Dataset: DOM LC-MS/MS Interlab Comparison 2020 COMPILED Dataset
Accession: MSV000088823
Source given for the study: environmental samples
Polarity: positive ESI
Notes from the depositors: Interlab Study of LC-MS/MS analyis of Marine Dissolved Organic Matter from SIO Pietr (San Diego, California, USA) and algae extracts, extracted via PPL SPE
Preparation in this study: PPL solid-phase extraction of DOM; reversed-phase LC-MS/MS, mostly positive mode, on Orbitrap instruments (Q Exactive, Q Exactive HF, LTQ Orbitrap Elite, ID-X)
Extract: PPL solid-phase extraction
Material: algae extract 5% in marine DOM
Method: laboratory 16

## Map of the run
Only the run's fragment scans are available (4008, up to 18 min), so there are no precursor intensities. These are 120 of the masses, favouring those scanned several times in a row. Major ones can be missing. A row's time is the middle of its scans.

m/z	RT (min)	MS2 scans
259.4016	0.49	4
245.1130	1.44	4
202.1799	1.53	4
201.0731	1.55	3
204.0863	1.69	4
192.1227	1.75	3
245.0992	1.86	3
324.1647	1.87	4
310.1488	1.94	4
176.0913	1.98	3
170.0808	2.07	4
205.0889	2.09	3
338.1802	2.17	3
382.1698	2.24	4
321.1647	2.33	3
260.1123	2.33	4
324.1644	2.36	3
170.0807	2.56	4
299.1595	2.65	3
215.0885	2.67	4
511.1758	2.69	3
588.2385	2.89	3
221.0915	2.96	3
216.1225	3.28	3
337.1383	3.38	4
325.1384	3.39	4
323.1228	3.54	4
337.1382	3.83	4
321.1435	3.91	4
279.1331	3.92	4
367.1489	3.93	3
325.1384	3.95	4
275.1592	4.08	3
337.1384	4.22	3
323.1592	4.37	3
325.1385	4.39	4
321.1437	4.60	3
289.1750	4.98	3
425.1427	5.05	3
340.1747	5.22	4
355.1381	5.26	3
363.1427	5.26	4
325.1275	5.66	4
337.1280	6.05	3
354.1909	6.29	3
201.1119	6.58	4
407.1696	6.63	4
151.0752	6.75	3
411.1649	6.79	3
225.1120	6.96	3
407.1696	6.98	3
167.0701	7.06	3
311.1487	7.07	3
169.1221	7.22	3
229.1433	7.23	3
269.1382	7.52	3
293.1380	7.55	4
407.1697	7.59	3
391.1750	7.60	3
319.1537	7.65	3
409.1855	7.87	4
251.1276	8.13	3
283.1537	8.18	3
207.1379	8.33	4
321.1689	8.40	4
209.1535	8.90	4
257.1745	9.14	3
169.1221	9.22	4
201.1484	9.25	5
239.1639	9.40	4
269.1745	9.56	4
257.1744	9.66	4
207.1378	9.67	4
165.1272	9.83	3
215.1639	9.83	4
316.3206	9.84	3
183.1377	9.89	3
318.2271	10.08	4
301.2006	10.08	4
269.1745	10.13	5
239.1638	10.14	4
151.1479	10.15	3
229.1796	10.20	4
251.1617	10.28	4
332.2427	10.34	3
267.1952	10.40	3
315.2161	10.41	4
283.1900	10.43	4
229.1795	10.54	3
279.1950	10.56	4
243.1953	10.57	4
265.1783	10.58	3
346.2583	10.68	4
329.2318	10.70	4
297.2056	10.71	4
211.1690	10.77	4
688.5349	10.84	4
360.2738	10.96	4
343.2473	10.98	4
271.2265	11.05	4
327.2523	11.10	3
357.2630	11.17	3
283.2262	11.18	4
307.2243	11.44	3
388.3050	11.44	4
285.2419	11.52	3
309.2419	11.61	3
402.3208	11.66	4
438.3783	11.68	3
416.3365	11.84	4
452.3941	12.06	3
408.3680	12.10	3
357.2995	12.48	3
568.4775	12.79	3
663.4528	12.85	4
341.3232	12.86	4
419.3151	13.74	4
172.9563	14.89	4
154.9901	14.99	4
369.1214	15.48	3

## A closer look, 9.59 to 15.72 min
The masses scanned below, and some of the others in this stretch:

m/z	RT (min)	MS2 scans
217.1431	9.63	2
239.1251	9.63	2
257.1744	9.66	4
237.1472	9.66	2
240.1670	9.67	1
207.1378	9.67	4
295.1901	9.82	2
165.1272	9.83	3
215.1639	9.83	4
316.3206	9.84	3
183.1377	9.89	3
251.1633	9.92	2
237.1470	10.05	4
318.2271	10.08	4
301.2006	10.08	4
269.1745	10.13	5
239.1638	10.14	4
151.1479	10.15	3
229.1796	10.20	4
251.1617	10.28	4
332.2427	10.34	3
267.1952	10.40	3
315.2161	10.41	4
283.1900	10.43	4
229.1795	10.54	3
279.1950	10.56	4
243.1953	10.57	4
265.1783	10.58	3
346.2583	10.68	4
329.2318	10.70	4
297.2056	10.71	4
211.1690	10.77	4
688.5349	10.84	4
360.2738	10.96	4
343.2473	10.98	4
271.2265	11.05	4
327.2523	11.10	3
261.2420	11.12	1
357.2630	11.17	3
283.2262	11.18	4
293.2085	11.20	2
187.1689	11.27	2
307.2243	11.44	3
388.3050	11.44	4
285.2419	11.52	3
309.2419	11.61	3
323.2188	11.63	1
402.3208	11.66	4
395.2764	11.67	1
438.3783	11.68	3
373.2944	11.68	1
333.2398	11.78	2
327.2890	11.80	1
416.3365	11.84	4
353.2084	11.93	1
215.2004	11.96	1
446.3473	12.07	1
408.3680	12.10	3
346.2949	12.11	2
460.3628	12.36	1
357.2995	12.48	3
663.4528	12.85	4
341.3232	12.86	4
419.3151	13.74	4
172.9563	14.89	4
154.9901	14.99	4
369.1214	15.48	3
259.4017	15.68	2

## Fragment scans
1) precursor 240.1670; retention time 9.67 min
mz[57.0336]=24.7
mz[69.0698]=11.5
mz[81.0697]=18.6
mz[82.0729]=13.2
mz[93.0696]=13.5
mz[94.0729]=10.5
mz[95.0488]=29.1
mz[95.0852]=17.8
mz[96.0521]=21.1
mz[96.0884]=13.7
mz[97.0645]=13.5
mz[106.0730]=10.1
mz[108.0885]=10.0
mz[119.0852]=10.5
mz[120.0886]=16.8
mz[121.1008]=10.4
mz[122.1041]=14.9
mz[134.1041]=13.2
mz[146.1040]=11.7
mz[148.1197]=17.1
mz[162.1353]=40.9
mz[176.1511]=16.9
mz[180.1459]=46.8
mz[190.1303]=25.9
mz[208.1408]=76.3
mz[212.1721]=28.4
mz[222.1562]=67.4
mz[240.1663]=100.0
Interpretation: Composition C14H23O3+; not identified further. The selected precursor is its M+1 isotope peak.

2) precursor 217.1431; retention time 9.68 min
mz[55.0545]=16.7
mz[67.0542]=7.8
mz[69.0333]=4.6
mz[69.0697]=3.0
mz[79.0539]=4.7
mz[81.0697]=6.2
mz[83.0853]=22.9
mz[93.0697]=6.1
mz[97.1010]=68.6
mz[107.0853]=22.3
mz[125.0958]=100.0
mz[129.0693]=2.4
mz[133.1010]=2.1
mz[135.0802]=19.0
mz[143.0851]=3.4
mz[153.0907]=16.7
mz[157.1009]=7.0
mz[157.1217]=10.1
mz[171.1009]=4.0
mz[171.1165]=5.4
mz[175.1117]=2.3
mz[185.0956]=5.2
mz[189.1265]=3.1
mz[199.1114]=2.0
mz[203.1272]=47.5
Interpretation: Tentatively Dimethyl azelate, COC(=O)CCCCCCCC(=O)OC (C11H20O4, [M+H]+).
Peak assignments: m/z 203.1272 C10H19O4+ (CH2 lost) | m/z 157.1217 C9H17O2+ (C2H4O2 lost) | m/z 153.0907 C9H13O2+ | m/z 135.0802 C9H11O+ | m/z 125.0958 C8H13O+ (C3H8O3 lost) | m/z 107.0853 C8H11+ | m/z 97.1010 C7H13+ (C4H8O4 lost) | m/z 93.0697 C7H9+ | m/z 83.0853 C6H11+ (C5H10O4 lost) | m/z 81.0697 C6H9+ (C5H12O4 lost) | m/z 79.0539 C6H7+ | m/z 69.0333 C4H5O+ (C7H16O3 lost) | m/z 67.0542 C5H7+ (C6H14O4 lost) | m/z 55.0545 C4H7+ (C7H14O4 lost)
Possible structures for C11H20O4 [M+H]+ (probability): Dimethyl azelate, COC(=O)CCCCCCCC(=O)OC, p=70% | 10-Methoxy-10-oxodecanoic acid, COC(=O)CCCCCCCCC(=O)O, p=4% | something else, p=26%

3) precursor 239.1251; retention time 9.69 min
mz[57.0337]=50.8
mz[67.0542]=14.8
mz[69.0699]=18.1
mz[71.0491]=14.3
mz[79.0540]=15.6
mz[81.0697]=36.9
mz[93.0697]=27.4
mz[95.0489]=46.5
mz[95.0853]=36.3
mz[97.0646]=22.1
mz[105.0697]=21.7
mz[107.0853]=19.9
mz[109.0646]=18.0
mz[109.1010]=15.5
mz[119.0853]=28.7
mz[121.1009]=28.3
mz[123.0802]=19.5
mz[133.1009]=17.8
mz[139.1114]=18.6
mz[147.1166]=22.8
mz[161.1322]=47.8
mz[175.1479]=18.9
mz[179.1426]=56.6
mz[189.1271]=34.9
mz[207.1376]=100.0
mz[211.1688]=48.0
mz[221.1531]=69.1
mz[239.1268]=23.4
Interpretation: Tentative composition C11H20NaO4+.
Peak assignments: m/z 239.1268 C11H20NaO4+ precursor | m/z 147.1166 C11H15+ | m/z 139.1114 C9H15O+ (C2H5NaO3 lost) | m/z 133.1009 C10H13+ | m/z 123.0802 C8H11O+ | m/z 121.1009 C9H13+ | m/z 119.0853 C9H11+ | m/z 109.1010 C8H13+ (C3H7NaO4 lost) | m/z 109.0646 C7H9O+ | m/z 107.0853 C8H11+ | m/z 105.0697 C8H9+ | m/z 97.0646 C6H9O+ (C5H11NaO3 lost) | m/z 95.0853 C7H11+ (C4H9NaO4 lost) | m/z 95.0489 C6H7O+ | m/z 93.0697 C7H9+ | m/z 81.0697 C6H9+ (C5H11NaO4 lost) | m/z 79.0540 C6H7+ | m/z 71.0491 C4H7O+ (C7H13NaO3 lost) | m/z 69.0699 C5H9+ (C6H11NaO4 lost) | m/z 67.0542 C5H7+ (C6H13NaO4 lost) | m/z 57.0337 C3H5O+ (C8H15NaO3 lost)

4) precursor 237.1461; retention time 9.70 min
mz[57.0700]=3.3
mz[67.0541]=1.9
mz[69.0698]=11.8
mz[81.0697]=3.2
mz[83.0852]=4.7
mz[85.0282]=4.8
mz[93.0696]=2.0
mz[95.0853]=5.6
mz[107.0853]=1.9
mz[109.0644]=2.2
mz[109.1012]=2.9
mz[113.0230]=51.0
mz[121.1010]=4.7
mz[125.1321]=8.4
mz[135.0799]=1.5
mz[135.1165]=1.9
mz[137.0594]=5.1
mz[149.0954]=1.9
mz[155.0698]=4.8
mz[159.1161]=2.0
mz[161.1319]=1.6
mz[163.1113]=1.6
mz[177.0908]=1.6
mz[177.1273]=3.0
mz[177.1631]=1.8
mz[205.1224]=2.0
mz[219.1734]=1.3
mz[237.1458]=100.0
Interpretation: Tentative composition C12H22NaO3+. This scan alone may not settle the call.

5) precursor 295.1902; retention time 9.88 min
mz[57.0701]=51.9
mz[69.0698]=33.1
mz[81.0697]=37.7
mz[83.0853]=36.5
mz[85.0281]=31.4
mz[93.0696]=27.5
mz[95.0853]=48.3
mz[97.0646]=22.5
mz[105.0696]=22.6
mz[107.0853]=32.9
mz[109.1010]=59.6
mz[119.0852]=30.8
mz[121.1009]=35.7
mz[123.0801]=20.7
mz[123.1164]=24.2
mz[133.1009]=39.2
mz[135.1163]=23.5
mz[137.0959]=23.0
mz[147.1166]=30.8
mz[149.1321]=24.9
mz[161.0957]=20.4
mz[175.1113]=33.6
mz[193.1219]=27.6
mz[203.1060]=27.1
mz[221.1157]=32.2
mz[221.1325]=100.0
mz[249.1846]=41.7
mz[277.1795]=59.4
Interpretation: Composition C17H27O4+; not identified further.
Peak assignments: m/z 277.1795 C17H25O3+ (H2O lost) | m/z 249.1846 C16H25O2+ (CH2O2 lost) | m/z 193.1219 C12H17O2+ (C5H10O2 lost) | m/z 175.1113 C12H15O+ (C5H12O3 lost) | m/z 161.0957 C11H13O+ (C6H14O3 lost) | m/z 149.1321 C11H17+ (C6H10O4 lost) | m/z 147.1166 C11H15+ (C6H12O4 lost) | m/z 137.0959 C9H13O+ (C8H14O3 lost) | m/z 135.1163 C10H15+ (C7H12O4 lost) | m/z 133.1009 C10H13+ (C7H14O4 lost) | m/z 123.1164 C9H15+ (C8H12O4 lost) | m/z 123.0801 C8H11O+ (C9H16O3 lost) | m/z 121.1009 C9H13+ (C8H14O4 lost) | m/z 119.0852 C9H11+ (C8H16O4 lost) | m/z 109.1010 C8H13+ (C9H14O4 lost) | m/z 107.0853 C8H11+ (C9H16O4 lost) | m/z 105.0696 C8H9+ (C9H18O4 lost) | m/z 97.0646 C6H9O+ (C11H18O3 lost) | m/z 95.0853 C7H11+ | m/z 93.0696 C7H9+ | m/z 85.0281 C4H5O2+ | m/z 83.0853 C6H11+ | m/z 81.0697 C6H9+ | m/z 69.0698 C5H9+ | m/z 57.0701 C4H9+

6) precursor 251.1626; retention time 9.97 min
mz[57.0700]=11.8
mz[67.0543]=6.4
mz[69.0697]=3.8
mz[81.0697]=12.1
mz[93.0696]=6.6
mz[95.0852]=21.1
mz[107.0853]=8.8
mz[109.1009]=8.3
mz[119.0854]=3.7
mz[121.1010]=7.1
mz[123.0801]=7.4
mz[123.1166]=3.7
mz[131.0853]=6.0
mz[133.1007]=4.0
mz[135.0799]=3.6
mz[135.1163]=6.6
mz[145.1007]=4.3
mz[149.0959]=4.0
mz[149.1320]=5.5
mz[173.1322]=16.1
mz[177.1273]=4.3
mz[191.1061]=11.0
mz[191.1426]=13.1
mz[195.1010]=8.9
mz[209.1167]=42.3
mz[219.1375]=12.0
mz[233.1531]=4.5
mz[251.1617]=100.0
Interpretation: Mass differences fit H2O to 233.1531, C3H6 to 209.1167, C4H8 to 195.1010. Fragments with one fitting formula: 173.1322 C13H17+, 149.1320 C11H17+, 149.0959 C10H13O+, 145.1007 C11H13+, 135.1163 C10H15+, 135.0799 C9H11O+, 133.1007 C10H13+, 131.0853 C10H11+, 123.1166 C9H15+, 123.0801 C8H11O+, 121.1010 C9H13+, 119.0854 C9H11+, 109.1009 C8H13+, 107.0853 C8H11+, 95.0852 C7H11+, 93.0696 C7H9+, 81.0697 C6H9+, 69.0697 C5H9+, 67.0543 C5H7+, 57.0700 C4H9+.

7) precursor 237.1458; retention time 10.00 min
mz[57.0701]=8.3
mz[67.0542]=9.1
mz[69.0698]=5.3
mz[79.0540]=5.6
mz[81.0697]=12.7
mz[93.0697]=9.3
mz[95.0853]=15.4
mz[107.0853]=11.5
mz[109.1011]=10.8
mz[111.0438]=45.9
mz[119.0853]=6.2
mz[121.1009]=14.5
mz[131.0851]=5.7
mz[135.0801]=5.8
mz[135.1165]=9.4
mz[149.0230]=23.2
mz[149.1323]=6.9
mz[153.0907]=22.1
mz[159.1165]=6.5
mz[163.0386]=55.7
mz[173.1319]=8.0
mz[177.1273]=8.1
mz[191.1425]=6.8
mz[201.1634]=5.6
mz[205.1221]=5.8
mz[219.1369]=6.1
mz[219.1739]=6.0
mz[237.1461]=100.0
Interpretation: Composition C12H22NaO3+; not identified further.
Peak assignments: m/z 237.1461 C12H22NaO3+ precursor | m/z 177.1273 C12H17O+ | m/z 159.1165 C12H15+ | m/z 153.0907 C9H13O2+ | m/z 149.1323 C11H17+ | m/z 135.1165 C10H15+ | m/z 135.0801 C9H11O+ | m/z 131.0851 C10H11+ | m/z 121.1009 C9H13+ | m/z 119.0853 C9H11+ | m/z 111.0438 C6H7O2+ | m/z 109.1011 C8H13+ (C4H9NaO3 lost) | m/z 107.0853 C8H11+ | m/z 95.0853 C7H11+ (C5H11NaO3 lost) | m/z 93.0697 C7H9+ | m/z 81.0697 C6H9+ (C6H13NaO3 lost) | m/z 79.0540 C6H7+ | m/z 69.0698 C5H9+ (C7H13NaO3 lost) | m/z 67.0542 C5H7+ (C7H15NaO3 lost) | m/z 57.0701 C4H9+ (C8H13NaO3 lost)

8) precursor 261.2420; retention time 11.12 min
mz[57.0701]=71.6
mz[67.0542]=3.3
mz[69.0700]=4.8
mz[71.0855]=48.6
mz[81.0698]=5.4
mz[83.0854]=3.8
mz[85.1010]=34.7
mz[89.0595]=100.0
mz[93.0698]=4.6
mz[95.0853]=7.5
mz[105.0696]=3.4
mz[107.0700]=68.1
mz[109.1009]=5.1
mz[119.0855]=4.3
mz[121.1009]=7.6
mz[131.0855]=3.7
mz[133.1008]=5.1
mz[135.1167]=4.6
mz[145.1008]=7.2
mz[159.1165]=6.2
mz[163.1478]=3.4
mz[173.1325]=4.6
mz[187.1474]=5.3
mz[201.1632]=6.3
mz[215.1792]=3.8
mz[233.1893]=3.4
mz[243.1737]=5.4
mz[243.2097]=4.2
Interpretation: C15H33O3+; most likely C15H32O3 as [M+H]+. No structure assigned.
Peak assignments: m/z 135.1167 C10H15+ | m/z 121.1009 C9H13+ | m/z 109.1009 C8H13+ | m/z 107.0700 C4H11O3+ (C11H22 lost) | m/z 95.0853 C7H11+ | m/z 93.0698 C7H9+ | m/z 85.1010 C6H13+ (C9H20O3 lost) | m/z 81.0698 C6H9+ | m/z 71.0855 C5H11+ (C10H22O3 lost) | m/z 69.0700 C5H9+ | m/z 57.0701 C4H9+
Possible structures for C15H32O3 [M+H]+ (probability): 2-(2-undecoxyethoxy)ethanol, CCCCCCCCCCCOCCOCCO, p=43% | something else, p=57%

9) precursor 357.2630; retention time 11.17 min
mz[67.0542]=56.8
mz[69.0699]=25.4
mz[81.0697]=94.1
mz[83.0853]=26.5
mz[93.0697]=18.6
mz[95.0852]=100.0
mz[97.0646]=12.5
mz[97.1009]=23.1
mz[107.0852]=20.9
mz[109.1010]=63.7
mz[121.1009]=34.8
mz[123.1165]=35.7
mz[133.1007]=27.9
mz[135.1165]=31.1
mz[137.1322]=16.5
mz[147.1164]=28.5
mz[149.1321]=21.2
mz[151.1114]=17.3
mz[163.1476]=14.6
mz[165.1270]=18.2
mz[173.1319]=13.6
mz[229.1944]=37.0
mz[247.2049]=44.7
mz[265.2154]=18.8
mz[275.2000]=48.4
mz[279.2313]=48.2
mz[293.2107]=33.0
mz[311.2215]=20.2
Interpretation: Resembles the [M+H]+ spectrum of FA 18:1;O2 (m/z 315.2530); the precursor differs by +C2H2O. Ion C20H37O5+, neutral C20H36O5. Treat the relationship as a lead only.
Peak assignments: m/z 279.2313 C18H31O2+ (C2H6O3 lost) | m/z 173.1319 C13H17+ | m/z 165.1270 C11H17O+ (C9H20O4 lost) | m/z 151.1114 C10H15O+ | m/z 149.1321 C11H17+ | m/z 147.1164 C11H15+ | m/z 137.1322 C10H17+ | m/z 135.1165 C10H15+ | m/z 123.1165 C9H15+ | m/z 121.1009 C9H13+ | m/z 109.1010 C8H13+ | m/z 107.0852 C8H11+ | m/z 97.1009 C7H13+ | m/z 97.0646 C6H9O+ | m/z 95.0852 C7H11+ | m/z 93.0697 C7H9+ | m/z 83.0853 C6H11+ | m/z 81.0697 C6H9+ | m/z 69.0699 C5H9+ | m/z 67.0542 C5H7+

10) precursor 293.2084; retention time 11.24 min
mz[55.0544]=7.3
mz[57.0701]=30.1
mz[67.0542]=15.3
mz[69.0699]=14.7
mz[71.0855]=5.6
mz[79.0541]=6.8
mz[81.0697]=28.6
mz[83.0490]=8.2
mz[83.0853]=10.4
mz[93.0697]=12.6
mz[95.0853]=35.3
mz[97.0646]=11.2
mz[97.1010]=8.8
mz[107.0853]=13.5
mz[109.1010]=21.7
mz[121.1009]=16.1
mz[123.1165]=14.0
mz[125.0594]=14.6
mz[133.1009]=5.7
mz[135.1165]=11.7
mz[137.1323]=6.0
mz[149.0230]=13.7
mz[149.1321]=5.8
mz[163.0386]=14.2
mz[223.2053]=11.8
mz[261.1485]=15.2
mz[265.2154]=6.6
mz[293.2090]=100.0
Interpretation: Composition C16H30NaO3+; not identified further. This ion alone may not settle the call.
Peak assignments: m/z 293.2090 C16H30NaO3+ precursor | m/z 223.2053 C15H27O+ (CH3NaO2 lost) | m/z 149.1321 C11H17+ | m/z 137.1323 C10H17+ (C6H13NaO3 lost) | m/z 135.1165 C10H15+ | m/z 133.1009 C10H13+ | m/z 125.0594 C7H9O2+ | m/z 123.1165 C9H15+ (C7H15NaO3 lost) | m/z 121.1009 C9H13+ | m/z 109.1010 C8H13+ (C8H17NaO3 lost) | m/z 107.0853 C8H11+ | m/z 97.1010 C7H13+ (C9H17NaO3 lost) | m/z 97.0646 C6H9O+ (C10H21NaO2 lost) | m/z 95.0853 C7H11+ (C9H19NaO3 lost) | m/z 93.0697 C7H9+ | m/z 83.0853 C6H11+ | m/z 83.0490 C5H7O+ | m/z 81.0697 C6H9+ | m/z 79.0541 C6H7+ | m/z 71.0855 C5H11+ | m/z 69.0699 C5H9+ | m/z 67.0542 C5H7+ | m/z 57.0701 C4H9+ | m/z 55.0544 C4H7+

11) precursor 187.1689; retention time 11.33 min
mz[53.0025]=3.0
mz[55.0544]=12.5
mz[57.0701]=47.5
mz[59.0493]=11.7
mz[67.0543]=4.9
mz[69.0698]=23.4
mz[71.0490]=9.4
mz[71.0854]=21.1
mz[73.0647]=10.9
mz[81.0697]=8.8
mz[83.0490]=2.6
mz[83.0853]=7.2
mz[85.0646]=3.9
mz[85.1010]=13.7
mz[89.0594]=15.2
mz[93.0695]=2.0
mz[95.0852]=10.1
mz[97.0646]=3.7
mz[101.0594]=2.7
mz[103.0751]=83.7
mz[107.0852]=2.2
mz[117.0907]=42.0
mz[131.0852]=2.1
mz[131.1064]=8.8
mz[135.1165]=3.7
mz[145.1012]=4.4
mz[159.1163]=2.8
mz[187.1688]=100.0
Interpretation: C11H23O2+; most likely C11H22O2 as [M+H]+. No structure assigned.
Peak assignments: m/z 187.1688 C11H23O2+ precursor | m/z 135.1165 C10H15+ | m/z 131.1064 C7H15O2+ (C4H8 lost) | m/z 117.0907 C6H13O2+ (C5H10 lost) | m/z 103.0751 C5H11O2+ (C6H12 lost) | m/z 97.0646 C6H9O+ | m/z 95.0852 C7H11+ | m/z 85.1010 C6H13+ (C5H10O2 lost) | m/z 85.0646 C5H9O+ (C6H14O lost) | m/z 83.0853 C6H11+ (C5H12O2 lost) | m/z 81.0697 C6H9+ | m/z 73.0647 C4H9O+ (C7H14O lost) | m/z 71.0854 C5H11+ (C6H12O2 lost) | m/z 71.0490 C4H7O+ (C7H16O lost) | m/z 69.0698 C5H9+ (C6H14O2 lost) | m/z 67.0543 C5H7+ | m/z 59.0493 C3H7O+ (C8H16O lost) | m/z 57.0701 C4H9+ (C7H14O2 lost) | m/z 55.0544 C4H7+ (C7H16O2 lost)
Possible structures for C11H22O2 [M+H]+ (probability): Methyl decanoate, CCCCCCCCCC(=O)OC, p=16% | Undecanoic acid, CCCCCCCCCCC(=O)O, p=10% | something else, p=74%

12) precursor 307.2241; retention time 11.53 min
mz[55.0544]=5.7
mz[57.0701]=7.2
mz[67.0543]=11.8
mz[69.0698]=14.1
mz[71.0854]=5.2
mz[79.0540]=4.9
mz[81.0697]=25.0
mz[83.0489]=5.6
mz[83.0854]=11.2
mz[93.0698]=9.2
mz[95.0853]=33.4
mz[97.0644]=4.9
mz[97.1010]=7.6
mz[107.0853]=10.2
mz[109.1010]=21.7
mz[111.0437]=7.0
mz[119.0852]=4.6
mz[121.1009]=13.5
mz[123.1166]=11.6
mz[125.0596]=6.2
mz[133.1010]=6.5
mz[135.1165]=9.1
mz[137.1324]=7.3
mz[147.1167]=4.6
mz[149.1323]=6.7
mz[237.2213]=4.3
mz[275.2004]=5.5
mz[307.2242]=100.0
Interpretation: Composition C17H32NaO3+; not identified further. This ion alone may not settle the call.
Peak assignments: m/z 307.2242 C17H32NaO3+ precursor | m/z 237.2213 C16H29O+ (CH3NaO2 lost) | m/z 149.1323 C11H17+ | m/z 147.1167 C11H15+ | m/z 137.1324 C10H17+ (C7H15NaO3 lost) | m/z 135.1165 C10H15+ | m/z 133.1010 C10H13+ | m/z 125.0596 C7H9O2+ | m/z 123.1166 C9H15+ (C8H17NaO3 lost) | m/z 121.1009 C9H13+ | m/z 119.0852 C9H11+ | m/z 111.0437 C6H7O2+ | m/z 109.1010 C8H13+ (C9H19NaO3 lost) | m/z 107.0853 C8H11+ | m/z 97.1010 C7H13+ | m/z 97.0644 C6H9O+ | m/z 95.0853 C7H11+ | m/z 93.0698 C7H9+ | m/z 83.0854 C6H11+ | m/z 83.0489 C5H7O+ | m/z 81.0697 C6H9+ | m/z 79.0540 C6H7+ | m/z 71.0854 C5H11+ | m/z 69.0698 C5H9+ | m/z 67.0543 C5H7+ | m/z 57.0701 C4H9+ | m/z 55.0544 C4H7+

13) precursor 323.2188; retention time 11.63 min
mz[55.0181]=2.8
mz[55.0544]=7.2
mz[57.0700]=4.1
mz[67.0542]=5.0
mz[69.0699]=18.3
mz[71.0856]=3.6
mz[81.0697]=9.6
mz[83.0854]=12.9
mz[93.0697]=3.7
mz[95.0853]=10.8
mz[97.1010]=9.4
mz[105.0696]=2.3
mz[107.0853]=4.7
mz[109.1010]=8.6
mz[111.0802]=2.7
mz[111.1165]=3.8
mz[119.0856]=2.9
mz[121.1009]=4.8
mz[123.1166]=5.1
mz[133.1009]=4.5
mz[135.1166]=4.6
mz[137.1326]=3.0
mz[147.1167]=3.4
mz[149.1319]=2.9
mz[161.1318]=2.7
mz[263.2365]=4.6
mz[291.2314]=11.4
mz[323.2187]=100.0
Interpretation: C17H32NaO4+; most likely C17H32O4 as [M+Na]+. No structure assigned.
Peak assignments: m/z 323.2187 C17H32NaO4+ precursor | m/z 161.1318 C12H17+ | m/z 149.1319 C11H17+ | m/z 147.1167 C11H15+ | m/z 137.1326 C10H17+ (C7H15NaO4 lost) | m/z 135.1166 C10H15+ | m/z 133.1009 C10H13+ | m/z 123.1166 C9H15+ | m/z 121.1009 C9H13+ | m/z 119.0856 C9H11+ | m/z 111.1165 C8H15+ | m/z 111.0802 C7H11O+ | m/z 109.1010 C8H13+ | m/z 107.0853 C8H11+ | m/z 105.0696 C8H9+ | m/z 97.1010 C7H13+ | m/z 95.0853 C7H11+ | m/z 93.0697 C7H9+ | m/z 83.0854 C6H11+ | m/z 81.0697 C6H9+ | m/z 71.0856 C5H11+ | m/z 69.0699 C5H9+ | m/z 67.0542 C5H7+ | m/z 57.0700 C4H9+ | m/z 55.0544 C4H7+ | m/z 55.0181 C3H3O+

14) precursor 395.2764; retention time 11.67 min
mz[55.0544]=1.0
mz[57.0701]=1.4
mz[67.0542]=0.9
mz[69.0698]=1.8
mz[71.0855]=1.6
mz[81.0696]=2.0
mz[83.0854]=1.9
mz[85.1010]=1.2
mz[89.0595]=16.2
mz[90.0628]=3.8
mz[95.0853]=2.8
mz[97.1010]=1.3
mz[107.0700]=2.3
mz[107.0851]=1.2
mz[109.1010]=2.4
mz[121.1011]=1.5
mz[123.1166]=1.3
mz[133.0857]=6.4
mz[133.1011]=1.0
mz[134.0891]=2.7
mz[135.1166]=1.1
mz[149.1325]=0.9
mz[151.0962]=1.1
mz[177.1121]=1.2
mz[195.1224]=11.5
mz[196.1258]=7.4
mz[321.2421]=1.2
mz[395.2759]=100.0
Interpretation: Tentatively the lipid MG 18:1;O (C21H40O5, [M+Na]+).
Peak assignments: m/z 395.2759 C21H40NaO5+ precursor | m/z 321.2421 C20H33O3+ | m/z 195.1224 C8H19O5+ | m/z 151.0962 C6H15O4+ | m/z 149.1325 C11H17+ | m/z 135.1166 C10H15+ | m/z 133.1011 C10H13+ | m/z 123.1166 C9H15+ | m/z 121.1011 C9H13+ | m/z 109.1010 C8H13+ | m/z 107.0851 C8H11+ | m/z 107.0700 C4H11O3+ | m/z 97.1010 C7H13+ | m/z 95.0853 C7H11+ | m/z 85.1010 C6H13+ | m/z 83.0854 C6H11+ | m/z 81.0696 C6H9+ | m/z 71.0855 C5H11+ | m/z 69.0698 C5H9+ | m/z 67.0542 C5H7+ | m/z 57.0701 C4H9+ | m/z 55.0544 C4H7+

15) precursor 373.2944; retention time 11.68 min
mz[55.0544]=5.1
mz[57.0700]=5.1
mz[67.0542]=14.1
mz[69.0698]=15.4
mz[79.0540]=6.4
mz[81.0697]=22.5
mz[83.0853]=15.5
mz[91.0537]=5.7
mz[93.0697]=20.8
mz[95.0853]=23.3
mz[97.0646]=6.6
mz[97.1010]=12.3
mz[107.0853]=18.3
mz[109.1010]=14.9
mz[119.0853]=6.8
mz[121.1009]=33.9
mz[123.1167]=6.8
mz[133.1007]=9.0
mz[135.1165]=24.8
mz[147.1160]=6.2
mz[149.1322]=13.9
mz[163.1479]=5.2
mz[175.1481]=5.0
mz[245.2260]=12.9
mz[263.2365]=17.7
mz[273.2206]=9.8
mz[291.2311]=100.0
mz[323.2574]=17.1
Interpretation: Elutes with scan 14, and the two masses fit one molecule, C21H40O5, as [M+Na]+ there and [M+H]+ here. So this ion is probably C21H41O5+.
Peak assignments: m/z 323.2574 C20H35O3+ | m/z 291.2311 C19H31O2+ | m/z 273.2206 C19H29O+ | m/z 263.2365 C18H31O+ | m/z 245.2260 C18H29+ | m/z 175.1481 C13H19+ | m/z 147.1160 C11H15+ | m/z 135.1165 C10H15+ | m/z 133.1007 C10H13+ | m/z 123.1167 C9H15+ | m/z 121.1009 C9H13+ | m/z 119.0853 C9H11+ | m/z 109.1010 C8H13+ | m/z 107.0853 C8H11+ | m/z 97.1010 C7H13+ | m/z 95.0853 C7H11+ | m/z 93.0697 C7H9+ | m/z 91.0537 C7H7+ | m/z 83.0853 C6H11+ | m/z 81.0697 C6H9+ | m/z 79.0540 C6H7+ | m/z 69.0698 C5H9+ | m/z 67.0542 C5H7+ | m/z 57.0700 C4H9+ | m/z 55.0544 C4H7+

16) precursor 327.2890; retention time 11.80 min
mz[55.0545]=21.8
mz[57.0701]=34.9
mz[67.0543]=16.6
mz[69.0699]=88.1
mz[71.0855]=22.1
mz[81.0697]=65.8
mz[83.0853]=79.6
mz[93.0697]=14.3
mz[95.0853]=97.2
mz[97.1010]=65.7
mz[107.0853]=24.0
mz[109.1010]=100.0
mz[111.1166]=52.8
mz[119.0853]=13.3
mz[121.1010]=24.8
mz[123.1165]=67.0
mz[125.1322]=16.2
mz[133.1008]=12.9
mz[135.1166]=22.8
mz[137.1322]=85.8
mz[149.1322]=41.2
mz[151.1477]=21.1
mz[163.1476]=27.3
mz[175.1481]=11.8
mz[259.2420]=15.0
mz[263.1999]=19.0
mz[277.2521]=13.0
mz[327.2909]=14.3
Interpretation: Composition C20H39O3+; not identified further.
Peak assignments: m/z 327.2909 C20H39O3+ precursor | m/z 277.2521 C19H33O+ | m/z 259.2420 C19H31+ | m/z 175.1481 C13H19+ | m/z 163.1476 C12H19+ | m/z 151.1477 C11H19+ (C9H20O3 lost) | m/z 149.1322 C11H17+ | m/z 137.1322 C10H17+ (C10H22O3 lost) | m/z 135.1166 C10H15+ | m/z 133.1008 C10H13+ | m/z 125.1322 C9H17+ | m/z 123.1165 C9H15+ | m/z 121.1010 C9H13+ | m/z 119.0853 C9H11+ | m/z 111.1166 C8H15+ | m/z 109.1010 C8H13+ | m/z 107.0853 C8H11+ | m/z 97.1010 C7H13+ | m/z 95.0853 C7H11+ | m/z 93.0697 C7H9+ | m/z 83.0853 C6H11+ | m/z 81.0697 C6H9+ | m/z 71.0855 C5H11+ | m/z 69.0699 C5H9+ | m/z 67.0543 C5H7+ | m/z 57.0701 C4H9+ | m/z 55.0545 C4H7+

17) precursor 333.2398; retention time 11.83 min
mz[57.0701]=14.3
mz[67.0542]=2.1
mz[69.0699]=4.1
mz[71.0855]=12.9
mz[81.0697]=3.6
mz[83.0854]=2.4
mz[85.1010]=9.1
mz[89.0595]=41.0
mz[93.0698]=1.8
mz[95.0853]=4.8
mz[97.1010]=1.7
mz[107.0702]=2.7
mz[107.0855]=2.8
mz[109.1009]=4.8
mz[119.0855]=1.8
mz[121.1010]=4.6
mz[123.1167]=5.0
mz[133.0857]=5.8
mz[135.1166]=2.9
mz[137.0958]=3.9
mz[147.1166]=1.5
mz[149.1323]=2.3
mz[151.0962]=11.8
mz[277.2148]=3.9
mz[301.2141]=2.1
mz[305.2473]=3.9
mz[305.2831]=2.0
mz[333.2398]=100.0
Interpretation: Composition C19H34NaO3+; not identified further. This ion alone may not settle the call.
Peak assignments: m/z 333.2398 C19H34NaO3+ precursor | m/z 301.2141 C18H30NaO2+ (CH4O lost) | m/z 277.2148 C18H29O2+ | m/z 149.1323 C11H17+ (C8H17NaO3 lost) | m/z 137.0958 C9H13O+ (C10H21NaO2 lost) | m/z 135.1166 C10H15+ (C9H19NaO3 lost) | m/z 123.1167 C9H15+ | m/z 121.1010 C9H13+ | m/z 119.0855 C9H11+ | m/z 109.1009 C8H13+ | m/z 107.0855 C8H11+ | m/z 107.0702 C4H11O3+ | m/z 97.1010 C7H13+ | m/z 95.0853 C7H11+ | m/z 93.0698 C7H9+ | m/z 85.1010 C6H13+ | m/z 83.0854 C6H11+ | m/z 81.0697 C6H9+ | m/z 71.0855 C5H11+ | m/z 69.0699 C5H9+ | m/z 67.0542 C5H7+ | m/z 57.0701 C4H9+

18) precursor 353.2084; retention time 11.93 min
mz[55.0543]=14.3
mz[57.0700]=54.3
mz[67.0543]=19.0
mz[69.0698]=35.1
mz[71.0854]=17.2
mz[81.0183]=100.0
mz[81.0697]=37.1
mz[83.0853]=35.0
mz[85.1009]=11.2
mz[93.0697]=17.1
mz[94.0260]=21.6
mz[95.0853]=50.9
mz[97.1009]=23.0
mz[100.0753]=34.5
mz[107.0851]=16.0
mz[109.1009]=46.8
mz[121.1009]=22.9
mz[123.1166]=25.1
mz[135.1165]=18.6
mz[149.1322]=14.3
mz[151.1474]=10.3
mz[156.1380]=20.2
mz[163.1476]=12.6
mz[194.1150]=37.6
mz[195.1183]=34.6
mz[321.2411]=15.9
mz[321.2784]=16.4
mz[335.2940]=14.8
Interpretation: Fragments with one fitting formula: 163.1476 C12H19+, 156.1380 C9H18NO+, 151.1474 C11H19+, 149.1322 C11H17+, 135.1165 C10H15+, 123.1166 C9H15+, 121.1009 C9H13+, 109.1009 C8H13+, 107.0851 C8H11+, 100.0753 C5H10NO+, 97.1009 C7H13+, 95.0853 C7H11+, 93.0697 C7H9+, 85.1009 C6H13+, 83.0853 C6H11+, 81.0697 C6H9+, 71.0854 C5H11+, 69.0698 C5H9+, 67.0543 C5H7+, 57.0700 C4H9+, 55.0543 C4H7+.

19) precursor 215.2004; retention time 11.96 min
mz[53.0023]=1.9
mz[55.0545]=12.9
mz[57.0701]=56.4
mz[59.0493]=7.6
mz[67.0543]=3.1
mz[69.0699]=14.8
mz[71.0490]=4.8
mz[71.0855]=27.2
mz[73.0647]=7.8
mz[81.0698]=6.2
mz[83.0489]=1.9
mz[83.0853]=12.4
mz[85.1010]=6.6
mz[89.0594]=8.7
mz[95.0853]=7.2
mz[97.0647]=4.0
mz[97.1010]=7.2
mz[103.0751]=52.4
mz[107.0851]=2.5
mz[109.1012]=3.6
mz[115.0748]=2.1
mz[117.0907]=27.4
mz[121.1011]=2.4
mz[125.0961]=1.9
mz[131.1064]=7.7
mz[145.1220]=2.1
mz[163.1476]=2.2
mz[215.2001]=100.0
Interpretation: C13H27O2+; most likely C13H26O2 as [M+H]+. No structure assigned.
Peak assignments: m/z 215.2001 C13H27O2+ precursor | m/z 131.1064 C7H15O2+ (C6H12 lost) | m/z 117.0907 C6H13O2+ (C7H14 lost) | m/z 109.1012 C8H13+ | m/z 107.0851 C8H11+ | m/z 103.0751 C5H11O2+ (C8H16 lost) | m/z 97.1010 C7H13+ (C6H14O2 lost) | m/z 97.0647 C6H9O+ | m/z 95.0853 C7H11+ | m/z 85.1010 C6H13+ (C7H14O2 lost) | m/z 83.0853 C6H11+ (C7H16O2 lost) | m/z 81.0698 C6H9+ | m/z 73.0647 C4H9O+ (C9H18O lost) | m/z 71.0855 C5H11+ (C8H16O2 lost) | m/z 71.0490 C4H7O+ (C9H20O lost) | m/z 69.0699 C5H9+ (C8H18O2 lost) | m/z 67.0543 C5H7+ | m/z 59.0493 C3H7O+ (C10H20O lost) | m/z 57.0701 C4H9+ (C9H18O2 lost) | m/z 55.0545 C4H7+ (C9H20O2 lost)
Possible structures for C13H26O2 [M+H]+ (probability): Methyl laurate, CCCCCCCCCCCC(=O)OC, p=36% | something else, p=64%

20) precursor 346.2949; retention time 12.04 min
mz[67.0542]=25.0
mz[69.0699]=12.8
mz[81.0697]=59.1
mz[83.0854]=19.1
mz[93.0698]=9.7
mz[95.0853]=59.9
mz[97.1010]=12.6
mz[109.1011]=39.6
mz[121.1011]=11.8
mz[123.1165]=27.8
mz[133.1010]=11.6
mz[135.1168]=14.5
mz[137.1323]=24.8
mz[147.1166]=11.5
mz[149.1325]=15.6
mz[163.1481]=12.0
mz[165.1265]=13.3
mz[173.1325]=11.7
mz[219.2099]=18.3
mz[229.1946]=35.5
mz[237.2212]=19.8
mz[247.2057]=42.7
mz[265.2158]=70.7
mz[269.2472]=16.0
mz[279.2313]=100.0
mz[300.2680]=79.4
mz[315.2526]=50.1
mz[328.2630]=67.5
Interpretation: C19H40NO4+; most likely C19H36O4 as [M+NH4]+. No structure assigned.
Peak assignments: m/z 315.2526 C18H35O4+ (CH5N lost) | m/z 279.2313 C18H31O2+ | m/z 269.2472 C17H33O2+ (C2H7NO2 lost) | m/z 265.2158 C17H29O2+ | m/z 247.2057 C17H27O+ | m/z 237.2212 C16H29O+ | m/z 229.1946 C17H25+ | m/z 219.2099 C16H27+ | m/z 173.1325 C13H17+ | m/z 165.1265 C11H17O+ | m/z 163.1481 C12H19+ | m/z 149.1325 C11H17+ | m/z 147.1166 C11H15+ | m/z 137.1323 C10H17+ | m/z 135.1168 C10H15+ | m/z 133.1010 C10H13+ | m/z 123.1165 C9H15+ | m/z 121.1011 C9H13+ | m/z 109.1011 C8H13+ | m/z 97.1010 C7H13+ | m/z 95.0853 C7H11+ | m/z 93.0698 C7H9+ | m/z 83.0854 C6H11+ | m/z 81.0697 C6H9+ | m/z 69.0699 C5H9+ | m/z 67.0542 C5H7+

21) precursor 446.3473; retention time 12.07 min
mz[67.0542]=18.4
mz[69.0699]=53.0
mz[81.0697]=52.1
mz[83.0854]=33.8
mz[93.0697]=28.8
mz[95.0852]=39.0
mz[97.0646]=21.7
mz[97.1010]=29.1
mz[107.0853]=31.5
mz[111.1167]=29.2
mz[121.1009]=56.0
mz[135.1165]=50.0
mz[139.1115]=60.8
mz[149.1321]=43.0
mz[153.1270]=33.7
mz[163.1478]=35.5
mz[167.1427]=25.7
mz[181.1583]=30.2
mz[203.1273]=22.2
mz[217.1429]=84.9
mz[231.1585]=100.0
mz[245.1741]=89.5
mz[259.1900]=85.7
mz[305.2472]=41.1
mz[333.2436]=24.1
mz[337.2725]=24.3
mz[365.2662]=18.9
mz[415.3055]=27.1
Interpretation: C24H48NO6+; most likely C24H44O6 as [M+NH4]+. No structure assigned.
Peak assignments: m/z 415.3055 C23H43O6+ (CH5N lost) | m/z 337.2725 C21H37O3+ | m/z 259.1900 C14H27O4+ (C10H21NO2 lost) | m/z 245.1741 C13H25O4+ | m/z 231.1585 C12H23O4+ | m/z 217.1429 C11H21O4+ | m/z 203.1273 C10H19O4+ | m/z 181.1583 C12H21O+ | m/z 167.1427 C11H19O+ | m/z 163.1478 C12H19+ | m/z 153.1270 C10H17O+ | m/z 149.1321 C11H17+ | m/z 139.1115 C9H15O+ | m/z 135.1165 C10H15+ | m/z 121.1009 C9H13+ | m/z 111.1167 C8H15+ | m/z 107.0853 C8H11+ | m/z 97.1010 C7H13+ | m/z 97.0646 C6H9O+ | m/z 95.0852 C7H11+ | m/z 93.0697 C7H9+ | m/z 83.0854 C6H11+ | m/z 81.0697 C6H9+ | m/z 69.0699 C5H9+ | m/z 67.0542 C5H7+

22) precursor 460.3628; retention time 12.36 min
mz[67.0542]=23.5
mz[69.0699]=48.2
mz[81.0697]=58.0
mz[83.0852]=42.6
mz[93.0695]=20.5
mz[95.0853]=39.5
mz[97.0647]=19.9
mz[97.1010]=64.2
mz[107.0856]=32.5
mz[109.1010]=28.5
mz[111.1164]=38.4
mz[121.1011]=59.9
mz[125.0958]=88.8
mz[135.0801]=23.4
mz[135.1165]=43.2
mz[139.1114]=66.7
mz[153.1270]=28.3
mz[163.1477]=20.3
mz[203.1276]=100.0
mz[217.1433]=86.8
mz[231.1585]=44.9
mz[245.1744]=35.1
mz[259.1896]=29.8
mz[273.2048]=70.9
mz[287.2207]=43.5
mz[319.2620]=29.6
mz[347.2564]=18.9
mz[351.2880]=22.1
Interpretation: C25H50NO6+; most likely C25H46O6 as [M+NH4]+. No structure assigned.
Peak assignments: m/z 351.2880 C22H39O3+ | m/z 347.2564 C22H35O3+ | m/z 287.2207 C16H31O4+ (C9H19NO2 lost) | m/z 273.2048 C15H29O4+ (C10H21NO2 lost) | m/z 259.1896 C14H27O4+ | m/z 245.1744 C13H25O4+ | m/z 231.1585 C12H23O4+ | m/z 217.1433 C11H21O4+ | m/z 203.1276 C10H19O4+ | m/z 163.1477 C12H19+ | m/z 153.1270 C10H17O+ | m/z 139.1114 C9H15O+ | m/z 135.1165 C10H15+ | m/z 135.0801 C9H11O+ | m/z 125.0958 C8H13O+ | m/z 121.1011 C9H13+ | m/z 111.1164 C8H15+ | m/z 109.1010 C8H13+ | m/z 107.0856 C8H11+ | m/z 97.1010 C7H13+ | m/z 97.0647 C6H9O+ | m/z 95.0853 C7H11+ | m/z 93.0695 C7H9+ | m/z 83.0852 C6H11+ | m/z 81.0697 C6H9+ | m/z 69.0699 C5H9+ | m/z 67.0542 C5H7+

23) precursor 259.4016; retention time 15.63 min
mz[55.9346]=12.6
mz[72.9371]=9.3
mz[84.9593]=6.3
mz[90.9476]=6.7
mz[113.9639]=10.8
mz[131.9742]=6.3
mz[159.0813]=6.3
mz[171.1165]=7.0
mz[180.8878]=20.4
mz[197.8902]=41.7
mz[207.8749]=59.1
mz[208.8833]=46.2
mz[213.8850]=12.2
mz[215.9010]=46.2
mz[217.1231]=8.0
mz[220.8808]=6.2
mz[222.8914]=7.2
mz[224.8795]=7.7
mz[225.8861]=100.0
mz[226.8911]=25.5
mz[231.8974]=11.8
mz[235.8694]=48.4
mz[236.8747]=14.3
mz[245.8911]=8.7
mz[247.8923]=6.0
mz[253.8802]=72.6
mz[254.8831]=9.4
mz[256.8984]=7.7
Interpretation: Reads as inorganic or metal-containing ion.

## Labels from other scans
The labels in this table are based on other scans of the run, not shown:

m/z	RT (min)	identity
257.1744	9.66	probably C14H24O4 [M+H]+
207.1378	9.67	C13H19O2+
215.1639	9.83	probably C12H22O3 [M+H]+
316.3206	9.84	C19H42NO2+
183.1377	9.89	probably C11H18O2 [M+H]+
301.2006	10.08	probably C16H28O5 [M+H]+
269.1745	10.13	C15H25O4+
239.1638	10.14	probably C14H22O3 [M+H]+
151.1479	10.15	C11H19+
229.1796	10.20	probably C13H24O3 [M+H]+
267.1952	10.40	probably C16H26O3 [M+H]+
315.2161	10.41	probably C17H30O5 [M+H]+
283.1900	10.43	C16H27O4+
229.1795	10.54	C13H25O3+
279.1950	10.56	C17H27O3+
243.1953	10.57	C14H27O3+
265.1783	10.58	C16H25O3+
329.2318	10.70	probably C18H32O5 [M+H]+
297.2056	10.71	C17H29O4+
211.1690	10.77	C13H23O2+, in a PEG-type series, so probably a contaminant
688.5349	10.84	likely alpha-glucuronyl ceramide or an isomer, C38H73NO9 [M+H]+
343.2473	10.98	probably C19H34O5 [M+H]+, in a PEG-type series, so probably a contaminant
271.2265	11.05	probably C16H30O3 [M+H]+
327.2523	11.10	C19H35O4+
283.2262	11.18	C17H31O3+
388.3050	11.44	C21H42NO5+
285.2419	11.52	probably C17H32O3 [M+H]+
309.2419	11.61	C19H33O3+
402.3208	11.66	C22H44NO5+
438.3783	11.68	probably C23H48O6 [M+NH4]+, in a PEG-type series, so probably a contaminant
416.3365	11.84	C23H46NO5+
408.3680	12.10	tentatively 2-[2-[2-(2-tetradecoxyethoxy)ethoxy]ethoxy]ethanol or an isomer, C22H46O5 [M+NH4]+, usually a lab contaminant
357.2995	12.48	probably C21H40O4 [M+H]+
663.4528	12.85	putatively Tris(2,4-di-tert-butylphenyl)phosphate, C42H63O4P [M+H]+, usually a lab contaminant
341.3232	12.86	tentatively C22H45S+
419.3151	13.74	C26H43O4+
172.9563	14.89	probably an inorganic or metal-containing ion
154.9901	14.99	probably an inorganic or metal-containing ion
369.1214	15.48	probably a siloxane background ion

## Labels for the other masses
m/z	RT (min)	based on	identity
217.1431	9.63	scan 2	tentatively Dimethyl azelate, C11H20O4 [M+H]+
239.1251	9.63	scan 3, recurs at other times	tentatively C11H20NaO4+ (perhaps background, or a peak's tail)
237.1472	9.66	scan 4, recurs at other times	tentatively C12H22NaO3+ (perhaps background, or a peak's tail)
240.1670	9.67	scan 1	perhaps an isotope peak of C14H23O3+
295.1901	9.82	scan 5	C17H27O4+
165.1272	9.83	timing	probably [M+H-H2O]+ of the molecule that gives 183.1377 (C11H18O2)
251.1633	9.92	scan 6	not assigned
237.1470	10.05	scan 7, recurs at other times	C12H22NaO3+ (perhaps background, or a peak's tail)
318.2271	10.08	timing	probably [M+NH4]+ of the molecule that gives 301.2006 (C16H28O5)
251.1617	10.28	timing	probably [M+Na]+ of the molecule that gives 229.1796 (C13H24O3)
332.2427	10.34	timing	probably [M+NH4]+ of the molecule that gives 315.2161 (C17H30O5)
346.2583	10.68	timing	probably [M+NH4]+ of the molecule that gives 329.2318 (C18H32O5)
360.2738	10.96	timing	probably [M+NH4]+ of the molecule that gives 343.2473 (C19H34O5), in a PEG-type series, so probably a contaminant
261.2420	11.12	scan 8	probably C15H32O3 [M+H]+
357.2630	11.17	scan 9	probably C20H36O5 [M+H]+
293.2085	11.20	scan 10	probably C16H30NaO3+
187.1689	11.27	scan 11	probably C11H22O2 [M+H]+
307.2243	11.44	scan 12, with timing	probably [M+Na]+ of the molecule that gives 285.2419 (C17H32O3)
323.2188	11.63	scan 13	probably C17H32O4 [M+Na]+
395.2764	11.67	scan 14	tentatively MG 18:1;O, C21H40O5 [M+Na]+
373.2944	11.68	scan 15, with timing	probably [M+H]+ of the molecule that gives 395.2764 (tentatively MG 18:1;O)
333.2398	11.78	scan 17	probably C19H34NaO3+
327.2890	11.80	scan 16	C20H39O3+
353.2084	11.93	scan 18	not assigned
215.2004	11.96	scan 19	probably C13H26O2 [M+H]+
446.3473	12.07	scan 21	probably C24H44O6 [M+NH4]+
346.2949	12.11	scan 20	probably C19H36O4 [M+NH4]+
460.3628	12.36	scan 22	probably C25H46O6 [M+NH4]+
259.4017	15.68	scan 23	probably an inorganic or metal-containing ion

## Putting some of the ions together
- At 9.89 min, 2 masses probably come from one molecule, C11H18O2: 183.1377 [M+H]+ and 165.1272 [M+H-H2O]+.
- At 10.08 min, 2 masses probably come from one molecule, C16H28O5: 301.2006 [M+H]+ and 318.2271 [M+NH4]+.
- At 10.20 min, 2 masses probably come from one molecule, C13H24O3: 229.1796 [M+H]+ and 251.1617 [M+Na]+.
- At 10.41 min, 2 masses probably come from one molecule, C17H30O5: 315.2161 [M+H]+ and 332.2427 [M+NH4]+.
- At 10.70 min, 2 masses probably come from one molecule, C18H32O5: 329.2318 [M+H]+ and 346.2583 [M+NH4]+.
- At 10.98 min, 2 masses probably come from one molecule, C19H34O5, in a PEG-type series, so probably a contaminant: 343.2473 [M+H]+ and 360.2738 [M+NH4]+.
- At 11.52 min, 2 masses probably come from one molecule, C17H32O3: 285.2419 [M+H]+ and 307.2243 [M+Na]+.
- At 11.67 min, 2 masses probably come from one molecule, tentatively MG 18:1;O (C21H40O5): 395.2764 [M+Na]+ and 373.2944 [M+H]+.